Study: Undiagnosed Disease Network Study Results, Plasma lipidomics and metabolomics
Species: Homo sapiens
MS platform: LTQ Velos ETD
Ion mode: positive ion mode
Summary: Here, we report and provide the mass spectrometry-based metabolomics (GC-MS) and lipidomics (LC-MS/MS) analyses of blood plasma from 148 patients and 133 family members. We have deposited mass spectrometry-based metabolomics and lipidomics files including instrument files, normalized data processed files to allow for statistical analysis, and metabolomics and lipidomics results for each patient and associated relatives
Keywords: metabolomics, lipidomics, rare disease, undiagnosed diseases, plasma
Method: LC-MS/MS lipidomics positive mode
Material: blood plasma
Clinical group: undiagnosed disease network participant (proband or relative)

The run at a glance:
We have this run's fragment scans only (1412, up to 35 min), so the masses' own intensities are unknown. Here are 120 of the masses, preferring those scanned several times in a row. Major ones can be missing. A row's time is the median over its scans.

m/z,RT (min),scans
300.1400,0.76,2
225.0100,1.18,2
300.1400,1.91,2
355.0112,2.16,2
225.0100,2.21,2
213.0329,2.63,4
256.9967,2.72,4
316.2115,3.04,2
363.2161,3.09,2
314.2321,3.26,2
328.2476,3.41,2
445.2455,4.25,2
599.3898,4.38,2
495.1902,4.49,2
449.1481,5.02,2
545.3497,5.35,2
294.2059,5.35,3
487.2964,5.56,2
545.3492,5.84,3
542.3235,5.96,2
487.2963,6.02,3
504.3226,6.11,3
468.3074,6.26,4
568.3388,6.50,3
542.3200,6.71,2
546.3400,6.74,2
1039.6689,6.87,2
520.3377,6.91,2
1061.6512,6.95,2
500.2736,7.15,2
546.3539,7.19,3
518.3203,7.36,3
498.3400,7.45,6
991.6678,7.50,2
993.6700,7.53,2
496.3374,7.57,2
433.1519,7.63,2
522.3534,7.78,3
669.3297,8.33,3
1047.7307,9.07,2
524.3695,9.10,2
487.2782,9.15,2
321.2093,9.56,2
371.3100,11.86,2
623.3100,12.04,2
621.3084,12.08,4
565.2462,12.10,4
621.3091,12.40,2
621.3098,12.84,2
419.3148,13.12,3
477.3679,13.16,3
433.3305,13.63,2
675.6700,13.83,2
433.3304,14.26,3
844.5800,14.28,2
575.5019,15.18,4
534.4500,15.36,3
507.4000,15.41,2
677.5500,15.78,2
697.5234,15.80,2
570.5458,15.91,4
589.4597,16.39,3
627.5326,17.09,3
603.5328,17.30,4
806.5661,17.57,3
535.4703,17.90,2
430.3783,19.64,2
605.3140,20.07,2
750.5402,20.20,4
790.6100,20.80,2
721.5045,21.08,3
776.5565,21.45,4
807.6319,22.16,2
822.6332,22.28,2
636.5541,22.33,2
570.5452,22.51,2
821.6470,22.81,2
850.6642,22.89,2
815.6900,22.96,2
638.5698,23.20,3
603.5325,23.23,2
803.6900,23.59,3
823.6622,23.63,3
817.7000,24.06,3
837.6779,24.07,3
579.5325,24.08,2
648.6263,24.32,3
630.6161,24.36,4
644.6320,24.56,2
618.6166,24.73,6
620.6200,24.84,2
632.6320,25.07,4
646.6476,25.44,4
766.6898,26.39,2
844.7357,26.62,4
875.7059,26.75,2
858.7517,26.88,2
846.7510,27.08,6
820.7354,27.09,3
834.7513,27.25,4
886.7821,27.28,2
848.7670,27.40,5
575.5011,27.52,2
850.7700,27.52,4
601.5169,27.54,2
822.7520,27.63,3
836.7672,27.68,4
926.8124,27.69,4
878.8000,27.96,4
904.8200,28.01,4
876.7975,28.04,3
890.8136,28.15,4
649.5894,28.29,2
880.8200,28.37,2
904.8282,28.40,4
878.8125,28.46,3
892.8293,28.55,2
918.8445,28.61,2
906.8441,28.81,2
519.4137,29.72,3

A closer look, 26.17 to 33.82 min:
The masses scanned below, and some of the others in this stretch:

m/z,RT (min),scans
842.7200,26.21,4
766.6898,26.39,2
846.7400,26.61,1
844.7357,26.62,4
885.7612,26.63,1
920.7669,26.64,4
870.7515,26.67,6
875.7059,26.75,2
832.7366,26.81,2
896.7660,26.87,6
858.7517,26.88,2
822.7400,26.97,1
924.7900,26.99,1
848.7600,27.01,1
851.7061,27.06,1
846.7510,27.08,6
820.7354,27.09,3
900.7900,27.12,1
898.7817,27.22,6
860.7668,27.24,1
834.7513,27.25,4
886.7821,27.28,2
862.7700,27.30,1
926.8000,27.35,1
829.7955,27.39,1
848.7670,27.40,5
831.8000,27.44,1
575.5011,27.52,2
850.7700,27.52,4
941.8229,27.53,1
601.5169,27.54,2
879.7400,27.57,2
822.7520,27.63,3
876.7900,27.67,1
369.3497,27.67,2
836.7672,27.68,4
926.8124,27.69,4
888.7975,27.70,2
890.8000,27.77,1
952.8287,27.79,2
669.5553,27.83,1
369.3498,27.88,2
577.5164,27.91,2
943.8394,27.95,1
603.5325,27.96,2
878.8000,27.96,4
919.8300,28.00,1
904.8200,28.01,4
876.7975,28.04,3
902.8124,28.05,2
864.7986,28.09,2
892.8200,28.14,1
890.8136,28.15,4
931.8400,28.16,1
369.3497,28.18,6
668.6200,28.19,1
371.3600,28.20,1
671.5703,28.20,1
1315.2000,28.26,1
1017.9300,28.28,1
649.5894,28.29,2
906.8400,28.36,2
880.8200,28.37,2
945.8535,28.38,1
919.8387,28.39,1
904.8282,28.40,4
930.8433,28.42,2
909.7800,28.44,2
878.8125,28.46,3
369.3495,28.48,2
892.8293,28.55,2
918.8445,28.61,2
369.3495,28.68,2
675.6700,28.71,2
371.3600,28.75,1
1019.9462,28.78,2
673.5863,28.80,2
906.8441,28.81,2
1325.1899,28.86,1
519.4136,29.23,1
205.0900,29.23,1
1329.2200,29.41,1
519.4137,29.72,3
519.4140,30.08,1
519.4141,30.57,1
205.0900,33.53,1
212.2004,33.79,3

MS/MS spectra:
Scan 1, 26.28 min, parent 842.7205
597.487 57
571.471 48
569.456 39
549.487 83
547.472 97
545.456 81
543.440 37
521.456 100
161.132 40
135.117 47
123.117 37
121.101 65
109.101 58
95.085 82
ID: triacylglycerol; TG 50:5; C53H92O6; [M+NH4]+. Only the total of carbons and double bonds is known.
Fragment ions:
95.085 C7H11+
109.101 C8H13+
121.101 C9H13+
123.117 C9H15+
135.117 C10H15+
161.132 C12H17+
521.456 C33H61O4+
543.440 C35H59O4+
545.456 C35H61O4+
547.472 C35H63O4+
549.487 C35H65O4+
569.456 C37H61O4+
571.471 C37H63O4+
597.487 C39H65O4+

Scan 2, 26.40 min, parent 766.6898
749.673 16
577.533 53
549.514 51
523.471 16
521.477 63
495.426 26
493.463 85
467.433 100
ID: The ion is C47H92NO6+. Confidence 0.92. Class: Glycerolipids.
Fragment ions:
493.463 C32H61O3+
523.471 C33H63O4+

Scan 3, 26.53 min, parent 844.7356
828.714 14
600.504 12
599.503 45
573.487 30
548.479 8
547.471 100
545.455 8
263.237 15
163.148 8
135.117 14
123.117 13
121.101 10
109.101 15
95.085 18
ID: Level 3: TG 50:4 | C53H94O6 | [M+NH4]+. Sum composition; the individual chains are not resolved.
Fragment ions:
95.085 C7H11+
109.101 C8H13+
121.101 C9H13+
123.117 C9H15+
135.117 C10H15+
163.148 C12H19+
263.237 C18H31O+
545.455 C35H61O4+
547.471 C35H63O4+
573.487 C37H65O4+
599.503 C39H67O4+

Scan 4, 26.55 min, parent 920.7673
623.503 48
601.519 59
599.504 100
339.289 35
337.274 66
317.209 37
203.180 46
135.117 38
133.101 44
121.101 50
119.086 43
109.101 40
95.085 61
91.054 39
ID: Lipid: TG 56:8 (C59H98O6, [M+NH4]+).
Fragment ions:
91.054 C7H7+
95.085 C7H11+
109.101 C8H13+
119.086 C9H11+
121.101 C9H13+
133.101 C10H13+
135.117 C10H15+
203.180 C15H23+
337.274 C21H37O3+
339.289 C21H39O3+
599.504 C39H67O4+
601.519 C39H69O4+
623.503 C41H67O4+

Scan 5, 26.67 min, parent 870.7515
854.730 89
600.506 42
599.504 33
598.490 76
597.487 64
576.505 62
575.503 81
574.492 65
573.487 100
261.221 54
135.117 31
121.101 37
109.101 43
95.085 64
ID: Level 3: TG 52:5 | C55H96O6 | [M+NH4]+. Only the total of carbons and double bonds is known.
Fragment ions:
95.085 C7H11+
109.101 C8H13+
121.101 C9H13+
135.117 C10H15+
261.221 C18H29O+
573.487 C37H65O4+
574.492 C37H66O4+•
575.503 C37H67O4+
597.487 C39H65O4+
599.504 C39H67O4+
854.730 C55H98O6+•

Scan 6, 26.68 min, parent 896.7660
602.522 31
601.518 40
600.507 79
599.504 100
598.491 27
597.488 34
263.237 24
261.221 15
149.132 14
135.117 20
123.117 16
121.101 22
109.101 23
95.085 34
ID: [M+NH4]+ of TG 54:6, C57H98O6 (rule-based lipid annotation).
Fragment ions:
95.085 C7H11+
109.101 C8H13+
121.101 C9H13+
123.117 C9H15+
135.117 C10H15+
149.132 C11H17+
261.221 C18H29O+
263.237 C18H31O+
597.488 C39H65O4+
599.504 C39H67O4+
601.518 C39H69O4+

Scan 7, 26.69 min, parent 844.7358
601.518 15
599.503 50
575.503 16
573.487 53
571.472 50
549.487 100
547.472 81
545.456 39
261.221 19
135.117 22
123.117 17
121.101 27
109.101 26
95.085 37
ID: triacylglycerol; TG 50:4; C53H94O6; [M+NH4]+.
Fragment ions:
95.085 C7H11+
109.101 C8H13+
121.101 C9H13+
123.117 C9H15+
135.117 C10H15+
261.221 C18H29O+
545.456 C35H61O4+
547.472 C35H63O4+
549.487 C35H65O4+
571.472 C37H63O4+
573.487 C37H65O4+
575.503 C37H67O4+
599.503 C39H67O4+
601.518 C39H69O4+

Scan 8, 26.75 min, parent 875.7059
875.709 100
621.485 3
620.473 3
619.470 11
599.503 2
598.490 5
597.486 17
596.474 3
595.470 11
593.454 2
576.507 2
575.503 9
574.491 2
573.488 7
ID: Comes out with scan 5, and the two masses fit one molecule, C55H96O6, as [M+NH4]+ there and [M+Na]+ here. The ion is then C55H96NaO6+.
Fragment ions:
619.470 C39H64NaO4+
875.709 C55H96NaO6+ (precursor)

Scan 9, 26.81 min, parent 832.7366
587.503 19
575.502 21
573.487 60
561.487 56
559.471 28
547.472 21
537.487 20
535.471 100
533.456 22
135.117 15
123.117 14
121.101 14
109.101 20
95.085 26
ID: [M+NH4]+ of TG 49:3, C52H94O6 (rule-based lipid annotation).
Fragment ions:
95.085 C7H11+
109.101 C8H13+
121.101 C9H13+
123.117 C9H15+
135.117 C10H15+
533.456 C34H61O4+
535.471 C34H63O4+
537.487 C34H65O4+
547.472 C35H63O4+
559.471 C36H63O4+
561.487 C36H65O4+
573.487 C37H65O4+
575.502 C37H67O4+
587.503 C38H67O4+

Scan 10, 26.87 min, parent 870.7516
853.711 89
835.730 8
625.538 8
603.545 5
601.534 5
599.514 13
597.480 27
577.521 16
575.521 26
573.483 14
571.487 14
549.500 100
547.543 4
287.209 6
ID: Tentative composition C55H100NO6+.
Fragment ions:
549.500 C39H65O+
575.521 C34H71O6+
625.538 C38H73O6+

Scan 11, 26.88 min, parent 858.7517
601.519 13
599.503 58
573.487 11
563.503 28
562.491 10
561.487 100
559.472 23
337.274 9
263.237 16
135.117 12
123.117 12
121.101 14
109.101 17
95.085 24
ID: [M+NH4]+ of TG 51:4, C54H96O6 (rule-based lipid annotation). Sum composition; the individual chains are not resolved.
Fragment ions:
95.085 C7H11+
109.101 C8H13+
121.101 C9H13+
123.117 C9H15+
135.117 C10H15+
263.237 C18H31O+
337.274 C21H37O3+
559.472 C36H63O4+
561.487 C36H65O4+
563.503 C36H67O4+
573.487 C37H65O4+
599.503 C39H67O4+
601.519 C39H69O4+

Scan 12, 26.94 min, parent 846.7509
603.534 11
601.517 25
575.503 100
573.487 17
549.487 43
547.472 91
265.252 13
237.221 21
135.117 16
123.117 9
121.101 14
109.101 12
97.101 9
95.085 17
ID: Level 3: TG 50:3 | C53H96O6 | [M+NH4]+.
Fragment ions:
95.085 C7H11+
97.101 C7H13+
109.101 C8H13+
121.101 C9H13+
123.117 C9H15+
135.117 C10H15+
237.221 C16H29O+
265.252 C18H33O+
547.472 C35H63O4+
549.487 C35H65O4+
573.487 C37H65O4+
575.503 C37H67O4+
601.517 C39H69O4+
603.534 C39H71O4+

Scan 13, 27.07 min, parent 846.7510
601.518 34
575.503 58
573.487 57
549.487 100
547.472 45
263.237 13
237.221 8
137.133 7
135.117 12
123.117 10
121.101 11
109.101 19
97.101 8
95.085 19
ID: Level 3: TG 50:3 | C53H96O6 | [M+NH4]+. Sum composition; the individual chains are not resolved.
Fragment ions:
95.085 C7H11+
97.101 C7H13+
109.101 C8H13+
121.101 C9H13+
123.117 C9H15+
135.117 C10H15+
137.133 C10H17+
237.221 C16H29O+
263.237 C18H31O+
547.472 C35H63O4+
549.487 C35H65O4+
573.487 C37H65O4+
575.503 C37H67O4+
601.518 C39H69O4+

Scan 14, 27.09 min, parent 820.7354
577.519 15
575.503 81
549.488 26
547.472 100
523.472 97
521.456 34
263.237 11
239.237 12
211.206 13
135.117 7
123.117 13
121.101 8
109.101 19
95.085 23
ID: Lipid: TG 48:2 (C51H94O6, [M+NH4]+).
Fragment ions:
95.085 C7H11+
109.101 C8H13+
121.101 C9H13+
123.117 C9H15+
135.117 C10H15+
211.206 C14H27O+
239.237 C16H31O+
263.237 C18H31O+
521.456 C33H61O4+
523.472 C33H63O4+
547.472 C35H63O4+
549.488 C35H65O4+
575.503 C37H67O4+
577.519 C37H69O4+

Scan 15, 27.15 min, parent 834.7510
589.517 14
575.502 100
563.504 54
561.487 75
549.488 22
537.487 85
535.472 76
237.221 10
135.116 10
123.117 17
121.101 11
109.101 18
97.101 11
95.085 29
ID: triacylglycerol; TG 49:2; C52H96O6; [M+NH4]+. Only the total of carbons and double bonds is known.
Fragment ions:
95.085 C7H11+
97.101 C7H13+
109.101 C8H13+
121.101 C9H13+
123.117 C9H15+
237.221 C16H29O+
535.472 C34H63O4+
537.487 C34H65O4+
549.488 C35H65O4+
561.487 C36H65O4+
563.504 C36H67O4+
575.502 C37H67O4+
589.517 C38H69O4+

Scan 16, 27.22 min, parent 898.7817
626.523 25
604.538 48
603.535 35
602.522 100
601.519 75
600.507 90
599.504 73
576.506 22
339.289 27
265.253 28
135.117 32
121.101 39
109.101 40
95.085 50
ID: Level 3: TG 54:5 | C57H100O6 | [M+NH4]+. Sum composition; the individual chains are not resolved.
Fragment ions:
95.085 C7H11+
109.101 C8H13+
121.101 C9H13+
135.117 C10H15+
265.253 C18H33O+
339.289 C21H39O3+
599.504 C39H67O4+
600.507 C39H68O4+•
601.519 C39H69O4+
603.535 C39H71O4+
626.523 C41H70O4+•

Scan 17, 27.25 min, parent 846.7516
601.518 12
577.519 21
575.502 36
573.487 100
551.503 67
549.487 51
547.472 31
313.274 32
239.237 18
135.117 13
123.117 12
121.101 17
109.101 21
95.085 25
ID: Lipid: TG 50:3 (C53H96O6, [M+NH4]+).
Fragment ions:
95.085 C7H11+
109.101 C8H13+
121.101 C9H13+
123.117 C9H15+
135.117 C10H15+
239.237 C16H31O+
313.274 C19H37O3+
547.472 C35H63O4+
549.487 C35H65O4+
551.503 C35H67O4+
573.487 C37H65O4+
575.502 C37H67O4+
577.519 C37H69O4+
601.518 C39H69O4+

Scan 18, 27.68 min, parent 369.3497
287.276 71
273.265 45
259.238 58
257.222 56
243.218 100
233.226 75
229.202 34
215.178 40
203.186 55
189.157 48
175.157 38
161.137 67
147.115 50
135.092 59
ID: Tentative composition C27H45+. A better scan would help confirm this. Some main peaks are unassigned, so the spectrum may be mixed.

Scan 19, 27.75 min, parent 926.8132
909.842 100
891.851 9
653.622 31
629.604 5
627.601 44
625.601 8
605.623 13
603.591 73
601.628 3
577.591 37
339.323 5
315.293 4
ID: Tentative composition C59H108NO6+.

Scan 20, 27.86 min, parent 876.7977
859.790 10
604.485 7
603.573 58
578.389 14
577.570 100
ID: The ion is C55H106NO6+. A better scan would help confirm this.

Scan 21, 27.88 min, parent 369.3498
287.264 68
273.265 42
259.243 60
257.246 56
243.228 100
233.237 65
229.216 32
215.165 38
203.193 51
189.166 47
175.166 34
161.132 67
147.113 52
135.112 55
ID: Tentative composition C27H45+. A better scan would help confirm this. Some main peaks are unassigned, so the spectrum may be mixed.

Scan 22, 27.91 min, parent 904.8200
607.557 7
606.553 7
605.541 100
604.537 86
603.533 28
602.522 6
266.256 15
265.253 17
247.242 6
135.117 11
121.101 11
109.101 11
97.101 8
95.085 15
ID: The ion is C57H108NO6+. What was isolated is the M+2 isotope of that ion.

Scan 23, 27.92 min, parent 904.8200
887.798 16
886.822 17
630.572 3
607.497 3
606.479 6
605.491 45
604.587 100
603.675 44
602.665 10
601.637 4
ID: Tentative composition C57H108NO6+. What was isolated is the M+2 isotope of that ion.

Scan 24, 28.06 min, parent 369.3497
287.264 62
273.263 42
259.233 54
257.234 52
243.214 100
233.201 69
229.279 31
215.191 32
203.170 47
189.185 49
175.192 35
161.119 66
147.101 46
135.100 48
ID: Tentative composition C27H45+. A better scan would help confirm this. Some main peaks are unassigned, so the spectrum may be mixed.

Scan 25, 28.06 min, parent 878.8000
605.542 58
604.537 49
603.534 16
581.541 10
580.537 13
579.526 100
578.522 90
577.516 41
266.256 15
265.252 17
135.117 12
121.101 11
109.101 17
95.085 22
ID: Tentative composition C55H106NO6+. What was isolated is the M+2 isotope of that ion.

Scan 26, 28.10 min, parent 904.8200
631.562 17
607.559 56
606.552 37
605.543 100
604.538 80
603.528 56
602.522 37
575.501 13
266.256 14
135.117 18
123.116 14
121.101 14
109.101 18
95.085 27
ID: The ion is C57H108NO6+. What was isolated is the M+2 isotope of that ion.

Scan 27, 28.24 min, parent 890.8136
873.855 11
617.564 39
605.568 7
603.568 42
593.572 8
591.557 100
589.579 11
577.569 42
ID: Tentative composition C56H108NO6+. Confidence 0.63.
Fragment ions:
603.568 C40H75O3+

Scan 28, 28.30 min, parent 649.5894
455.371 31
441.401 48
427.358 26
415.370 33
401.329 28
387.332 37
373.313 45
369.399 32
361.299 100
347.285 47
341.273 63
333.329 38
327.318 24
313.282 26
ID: Tentative composition C45H77O2+. A better scan would help confirm this. Some main peaks are unassigned, so the spectrum may be mixed.

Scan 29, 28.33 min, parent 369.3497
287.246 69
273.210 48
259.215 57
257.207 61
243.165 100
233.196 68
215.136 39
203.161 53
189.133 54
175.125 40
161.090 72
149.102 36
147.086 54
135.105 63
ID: The ion is C27H45+. A better scan would help confirm this. Some main peaks are unassigned, so the spectrum may be mixed.

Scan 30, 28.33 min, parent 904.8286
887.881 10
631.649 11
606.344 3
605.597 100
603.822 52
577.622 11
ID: The ion is C57H110NO6+. A better scan would help confirm this.

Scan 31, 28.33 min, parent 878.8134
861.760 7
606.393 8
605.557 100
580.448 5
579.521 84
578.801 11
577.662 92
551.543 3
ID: The ion is C55H108NO6+. Confidence 0.94. Class: Glycerolipids. A better scan would help confirm this.
Fragment ions:
577.662 C41H85+

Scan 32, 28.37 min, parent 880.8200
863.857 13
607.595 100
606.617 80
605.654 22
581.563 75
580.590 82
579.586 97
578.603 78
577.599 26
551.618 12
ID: The ion is C55H108NO6+. What was isolated is the M+2 isotope of that ion.

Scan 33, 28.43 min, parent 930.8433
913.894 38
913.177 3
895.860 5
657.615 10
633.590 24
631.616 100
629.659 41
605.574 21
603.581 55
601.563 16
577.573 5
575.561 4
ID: Tentative composition C59H112NO6+.

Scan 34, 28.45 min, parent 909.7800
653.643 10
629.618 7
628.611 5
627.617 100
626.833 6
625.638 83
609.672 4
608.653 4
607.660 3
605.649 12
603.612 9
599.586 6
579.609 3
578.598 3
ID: The ion is C57H106NaO6+. A better scan would help confirm this.

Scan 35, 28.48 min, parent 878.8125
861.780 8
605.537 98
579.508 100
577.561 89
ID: Tentative composition C55H108NO6+.

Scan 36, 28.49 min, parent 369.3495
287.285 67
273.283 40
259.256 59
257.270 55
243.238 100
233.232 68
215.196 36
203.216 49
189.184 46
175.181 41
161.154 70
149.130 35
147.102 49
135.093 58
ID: Tentative composition C27H45+. A better scan would help confirm this. Some main peaks are unassigned, so the spectrum may be mixed.

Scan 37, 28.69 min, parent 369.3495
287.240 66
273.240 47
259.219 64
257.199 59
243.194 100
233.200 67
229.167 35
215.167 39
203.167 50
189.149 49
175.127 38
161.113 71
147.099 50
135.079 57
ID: The ion is C27H45+. A better scan would help confirm this. Some main peaks are unassigned, so the spectrum may be mixed.

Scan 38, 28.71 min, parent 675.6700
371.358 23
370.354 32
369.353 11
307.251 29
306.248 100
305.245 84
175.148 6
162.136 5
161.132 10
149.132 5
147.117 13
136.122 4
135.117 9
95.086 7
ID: Fragments with one fitting formula: 161.132 C12H17+, 147.117 C11H15+, 135.117 C10H15+, 95.086 C7H11+.

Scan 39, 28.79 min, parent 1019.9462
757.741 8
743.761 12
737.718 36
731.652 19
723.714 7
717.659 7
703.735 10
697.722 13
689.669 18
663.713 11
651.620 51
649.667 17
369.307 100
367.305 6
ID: Tentative composition C72H123O2+. A better scan would help confirm this. Some main peaks are unassigned, so the spectrum may be mixed.

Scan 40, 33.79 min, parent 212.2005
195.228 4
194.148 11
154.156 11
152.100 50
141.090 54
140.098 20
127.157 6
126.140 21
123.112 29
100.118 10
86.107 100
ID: Tentative composition C13H26NO+. A better scan would help confirm this. Some main peaks are unassigned, so the spectrum may be mixed.

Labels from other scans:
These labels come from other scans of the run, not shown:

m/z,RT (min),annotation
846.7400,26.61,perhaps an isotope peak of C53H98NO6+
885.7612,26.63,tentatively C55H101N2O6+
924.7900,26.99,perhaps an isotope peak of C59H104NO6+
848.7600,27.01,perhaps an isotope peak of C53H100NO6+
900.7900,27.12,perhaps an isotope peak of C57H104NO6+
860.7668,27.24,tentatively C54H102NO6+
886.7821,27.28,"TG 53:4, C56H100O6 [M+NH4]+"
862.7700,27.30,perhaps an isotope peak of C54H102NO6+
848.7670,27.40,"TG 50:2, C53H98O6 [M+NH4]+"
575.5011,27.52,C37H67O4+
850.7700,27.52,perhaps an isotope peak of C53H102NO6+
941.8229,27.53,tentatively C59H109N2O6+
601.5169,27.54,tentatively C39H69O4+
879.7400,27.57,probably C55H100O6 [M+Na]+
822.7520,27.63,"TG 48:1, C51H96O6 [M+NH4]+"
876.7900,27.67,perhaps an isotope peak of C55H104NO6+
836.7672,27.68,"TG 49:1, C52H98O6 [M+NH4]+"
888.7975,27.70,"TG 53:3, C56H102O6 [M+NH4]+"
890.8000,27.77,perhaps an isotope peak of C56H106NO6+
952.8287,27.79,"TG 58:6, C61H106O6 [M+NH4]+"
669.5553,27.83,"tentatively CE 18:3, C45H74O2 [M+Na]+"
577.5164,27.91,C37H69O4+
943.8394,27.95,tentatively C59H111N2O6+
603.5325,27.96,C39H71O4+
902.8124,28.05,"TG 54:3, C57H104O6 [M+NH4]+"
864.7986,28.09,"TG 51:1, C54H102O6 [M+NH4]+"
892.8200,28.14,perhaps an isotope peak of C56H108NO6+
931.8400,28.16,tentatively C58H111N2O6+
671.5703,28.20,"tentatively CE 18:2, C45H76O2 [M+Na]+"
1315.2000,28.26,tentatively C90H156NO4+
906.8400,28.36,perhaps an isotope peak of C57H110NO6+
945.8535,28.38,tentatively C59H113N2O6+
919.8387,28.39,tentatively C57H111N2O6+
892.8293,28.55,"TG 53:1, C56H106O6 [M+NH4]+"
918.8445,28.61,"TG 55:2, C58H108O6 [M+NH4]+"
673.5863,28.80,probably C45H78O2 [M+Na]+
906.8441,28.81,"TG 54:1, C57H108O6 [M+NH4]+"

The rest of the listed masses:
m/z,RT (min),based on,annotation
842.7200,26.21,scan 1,"TG 50:5, C53H92O6 [M+NH4]+"
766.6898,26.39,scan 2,C47H92NO6+
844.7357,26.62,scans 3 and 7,"TG 50:4, C53H94O6 [M+NH4]+"
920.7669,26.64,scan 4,"TG 56:8, C59H98O6 [M+NH4]+"
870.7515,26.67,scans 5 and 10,"TG 52:5, C55H96O6 [M+NH4]+"
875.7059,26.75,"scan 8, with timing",probably [M+Na]+ of the molecule that gives 870.7515 (TG 52:5)
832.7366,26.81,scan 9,"TG 49:3, C52H94O6 [M+NH4]+"
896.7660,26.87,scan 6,"TG 54:6, C57H98O6 [M+NH4]+"
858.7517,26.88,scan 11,"TG 51:4, C54H96O6 [M+NH4]+"
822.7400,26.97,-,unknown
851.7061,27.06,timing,probably [M+Na]+ of the molecule that gives 846.7510 (TG 50:3)
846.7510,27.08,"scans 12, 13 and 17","TG 50:3, C53H96O6 [M+NH4]+"
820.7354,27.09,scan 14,"TG 48:2, C51H94O6 [M+NH4]+"
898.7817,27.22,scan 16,"TG 54:5, C57H100O6 [M+NH4]+"
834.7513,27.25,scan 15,"TG 49:2, C52H96O6 [M+NH4]+"
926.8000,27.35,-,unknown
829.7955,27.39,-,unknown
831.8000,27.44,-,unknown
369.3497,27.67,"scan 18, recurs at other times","tentatively C27H45+ (the spectrum may be mixed) (perhaps background, or a peak's tail)"
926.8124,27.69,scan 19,tentatively C59H108NO6+
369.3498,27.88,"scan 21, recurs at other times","tentatively C27H45+ (the spectrum may be mixed) (perhaps background, or a peak's tail)"
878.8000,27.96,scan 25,perhaps an isotope peak of C55H106NO6+
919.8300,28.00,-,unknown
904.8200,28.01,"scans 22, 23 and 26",perhaps an isotope peak of C57H108NO6+
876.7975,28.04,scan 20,probably C55H106NO6+
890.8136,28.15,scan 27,tentatively C56H108NO6+
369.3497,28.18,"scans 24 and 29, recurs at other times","tentatively C27H45+ (the spectrum may be mixed) (perhaps background, or a peak's tail)"
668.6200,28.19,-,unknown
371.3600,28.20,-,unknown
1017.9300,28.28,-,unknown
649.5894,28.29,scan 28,tentatively C45H77O2+ (the spectrum may be mixed)
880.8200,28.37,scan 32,perhaps an isotope peak of C55H108NO6+
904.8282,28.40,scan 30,probably C57H110NO6+
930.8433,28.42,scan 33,tentatively C59H112NO6+
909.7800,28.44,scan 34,probably C57H106NaO6+
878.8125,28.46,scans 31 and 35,probably C55H108NO6+
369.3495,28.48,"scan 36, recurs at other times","tentatively C27H45+ (the spectrum may be mixed) (perhaps background, or a peak's tail)"
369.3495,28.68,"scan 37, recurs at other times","probably C27H45+ (the spectrum may be mixed) (perhaps background, or a peak's tail)"
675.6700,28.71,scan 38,unknown
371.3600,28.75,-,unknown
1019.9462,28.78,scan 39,tentatively C72H123O2+ (the spectrum may be mixed)
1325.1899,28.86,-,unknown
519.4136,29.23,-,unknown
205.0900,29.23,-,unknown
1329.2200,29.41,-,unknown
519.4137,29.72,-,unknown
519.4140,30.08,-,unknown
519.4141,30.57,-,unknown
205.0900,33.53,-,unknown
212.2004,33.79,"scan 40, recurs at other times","tentatively C13H26NO+ (the spectrum may be mixed) (perhaps background, or a peak's tail)"

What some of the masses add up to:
- At 26.67 min, 2 masses probably come from one molecule, TG 52:5 (C55H96O6): 870.7515 [M+NH4]+ and 875.7059 [M+Na]+.
- At 27.08 min, 2 masses probably come from one molecule, TG 50:3 (C53H96O6): 846.7510 [M+NH4]+ and 851.7061 [M+Na]+.